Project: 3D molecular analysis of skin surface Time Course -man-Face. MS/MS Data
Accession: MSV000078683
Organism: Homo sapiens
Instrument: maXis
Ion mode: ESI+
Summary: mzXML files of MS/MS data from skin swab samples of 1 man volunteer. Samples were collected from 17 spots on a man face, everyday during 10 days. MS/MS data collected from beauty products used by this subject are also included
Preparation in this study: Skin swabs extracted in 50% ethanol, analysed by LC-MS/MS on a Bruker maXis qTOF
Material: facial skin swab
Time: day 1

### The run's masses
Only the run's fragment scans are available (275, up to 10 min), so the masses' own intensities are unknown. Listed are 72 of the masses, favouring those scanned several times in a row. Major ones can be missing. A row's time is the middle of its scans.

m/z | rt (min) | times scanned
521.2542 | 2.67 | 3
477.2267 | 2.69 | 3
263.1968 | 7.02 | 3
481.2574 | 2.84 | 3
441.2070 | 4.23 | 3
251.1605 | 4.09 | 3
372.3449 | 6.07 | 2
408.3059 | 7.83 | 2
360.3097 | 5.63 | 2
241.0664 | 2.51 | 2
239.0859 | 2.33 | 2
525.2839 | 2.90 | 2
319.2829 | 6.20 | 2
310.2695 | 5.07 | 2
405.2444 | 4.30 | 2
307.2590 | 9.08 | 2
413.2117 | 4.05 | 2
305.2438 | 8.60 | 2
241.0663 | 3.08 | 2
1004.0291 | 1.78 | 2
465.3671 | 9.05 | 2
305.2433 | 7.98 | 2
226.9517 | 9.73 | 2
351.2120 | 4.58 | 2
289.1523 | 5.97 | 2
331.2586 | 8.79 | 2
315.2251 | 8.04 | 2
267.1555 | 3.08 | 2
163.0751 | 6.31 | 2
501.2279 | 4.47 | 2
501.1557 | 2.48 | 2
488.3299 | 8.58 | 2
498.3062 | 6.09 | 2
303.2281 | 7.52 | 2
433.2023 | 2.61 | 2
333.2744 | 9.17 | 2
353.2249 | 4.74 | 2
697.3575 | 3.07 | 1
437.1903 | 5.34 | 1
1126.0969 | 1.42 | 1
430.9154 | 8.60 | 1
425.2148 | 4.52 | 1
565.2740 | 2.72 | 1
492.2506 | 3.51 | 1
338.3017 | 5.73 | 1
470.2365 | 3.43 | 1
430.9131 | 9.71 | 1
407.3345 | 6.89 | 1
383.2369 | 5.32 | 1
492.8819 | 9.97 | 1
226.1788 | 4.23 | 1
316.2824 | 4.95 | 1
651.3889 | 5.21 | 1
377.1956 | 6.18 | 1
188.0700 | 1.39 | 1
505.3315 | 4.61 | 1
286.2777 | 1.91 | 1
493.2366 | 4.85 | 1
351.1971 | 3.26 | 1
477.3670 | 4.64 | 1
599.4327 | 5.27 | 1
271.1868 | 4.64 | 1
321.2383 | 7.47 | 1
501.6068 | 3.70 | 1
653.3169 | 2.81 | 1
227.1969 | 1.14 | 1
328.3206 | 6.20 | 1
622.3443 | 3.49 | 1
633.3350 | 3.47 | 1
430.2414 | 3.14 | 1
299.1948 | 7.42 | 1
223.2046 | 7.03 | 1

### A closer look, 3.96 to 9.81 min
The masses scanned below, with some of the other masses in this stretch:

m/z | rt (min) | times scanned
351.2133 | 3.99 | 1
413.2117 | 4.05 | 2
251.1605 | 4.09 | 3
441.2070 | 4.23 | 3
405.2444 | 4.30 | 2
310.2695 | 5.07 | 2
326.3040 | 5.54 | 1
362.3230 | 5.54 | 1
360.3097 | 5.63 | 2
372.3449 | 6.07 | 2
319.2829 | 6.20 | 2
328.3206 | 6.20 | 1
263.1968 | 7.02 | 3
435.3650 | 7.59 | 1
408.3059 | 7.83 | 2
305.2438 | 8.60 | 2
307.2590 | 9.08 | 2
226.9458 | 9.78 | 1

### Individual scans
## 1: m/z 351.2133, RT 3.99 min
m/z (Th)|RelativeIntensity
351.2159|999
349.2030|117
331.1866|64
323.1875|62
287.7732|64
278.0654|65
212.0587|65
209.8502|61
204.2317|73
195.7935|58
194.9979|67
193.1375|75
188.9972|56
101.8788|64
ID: Ion formula probably C18H32NaO5+. The call may need more than this one scan.

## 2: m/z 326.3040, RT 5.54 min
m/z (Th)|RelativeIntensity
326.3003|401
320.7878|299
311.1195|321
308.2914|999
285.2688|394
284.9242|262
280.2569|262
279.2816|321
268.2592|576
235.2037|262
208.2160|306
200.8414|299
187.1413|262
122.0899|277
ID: Ion formula probably C20H40NO2+. Some main peaks are unassigned, so the spectrum may be mixed.

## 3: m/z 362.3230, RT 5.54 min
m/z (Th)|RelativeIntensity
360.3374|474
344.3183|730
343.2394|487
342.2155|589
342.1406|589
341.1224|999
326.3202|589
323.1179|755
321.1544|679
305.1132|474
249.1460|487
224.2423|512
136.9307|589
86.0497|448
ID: Ion formula probably C20H44NO4+. Another ion of the same compound would help confirm this. Some main peaks are unassigned, so the spectrum may be mixed.

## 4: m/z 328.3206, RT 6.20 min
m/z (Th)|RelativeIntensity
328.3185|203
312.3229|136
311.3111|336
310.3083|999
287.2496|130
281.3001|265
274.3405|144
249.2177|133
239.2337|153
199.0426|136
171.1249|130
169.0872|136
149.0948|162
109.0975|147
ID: Ion formula probably C20H42NO2+. Some main peaks are unassigned, so the spectrum may be mixed.

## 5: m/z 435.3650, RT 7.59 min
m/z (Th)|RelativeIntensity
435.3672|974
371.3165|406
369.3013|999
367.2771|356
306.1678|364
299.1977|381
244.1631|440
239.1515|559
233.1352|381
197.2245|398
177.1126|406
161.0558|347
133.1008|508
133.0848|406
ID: Ion formula probably C24H51O6+. This scan alone may not settle the call. Some main peaks are unassigned, so the spectrum may be mixed.

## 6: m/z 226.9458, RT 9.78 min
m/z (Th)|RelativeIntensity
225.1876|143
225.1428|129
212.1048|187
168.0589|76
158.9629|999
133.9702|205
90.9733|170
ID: Reads as inorganic or metal-containing ion.

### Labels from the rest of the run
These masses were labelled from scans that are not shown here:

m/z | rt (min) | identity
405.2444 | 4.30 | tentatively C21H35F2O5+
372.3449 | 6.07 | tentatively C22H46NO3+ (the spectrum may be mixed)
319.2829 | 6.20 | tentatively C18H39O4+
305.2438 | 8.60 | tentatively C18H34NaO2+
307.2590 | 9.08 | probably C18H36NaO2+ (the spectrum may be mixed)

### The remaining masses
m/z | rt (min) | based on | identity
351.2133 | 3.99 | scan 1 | tentatively C18H32NaO5+
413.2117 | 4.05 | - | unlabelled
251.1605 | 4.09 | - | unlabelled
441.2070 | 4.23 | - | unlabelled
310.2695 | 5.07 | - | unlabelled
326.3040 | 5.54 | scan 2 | tentatively C20H40NO2+ (the spectrum may be mixed)
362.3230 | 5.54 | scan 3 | tentatively C20H44NO4+ (the spectrum may be mixed)
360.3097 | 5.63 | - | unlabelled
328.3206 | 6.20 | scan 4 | tentatively C20H42NO2+ (the spectrum may be mixed)
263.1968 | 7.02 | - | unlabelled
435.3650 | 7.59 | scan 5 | tentatively C24H51O6+ (the spectrum may be mixed)
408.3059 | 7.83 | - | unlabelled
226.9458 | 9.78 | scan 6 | probably an inorganic or metal-containing ion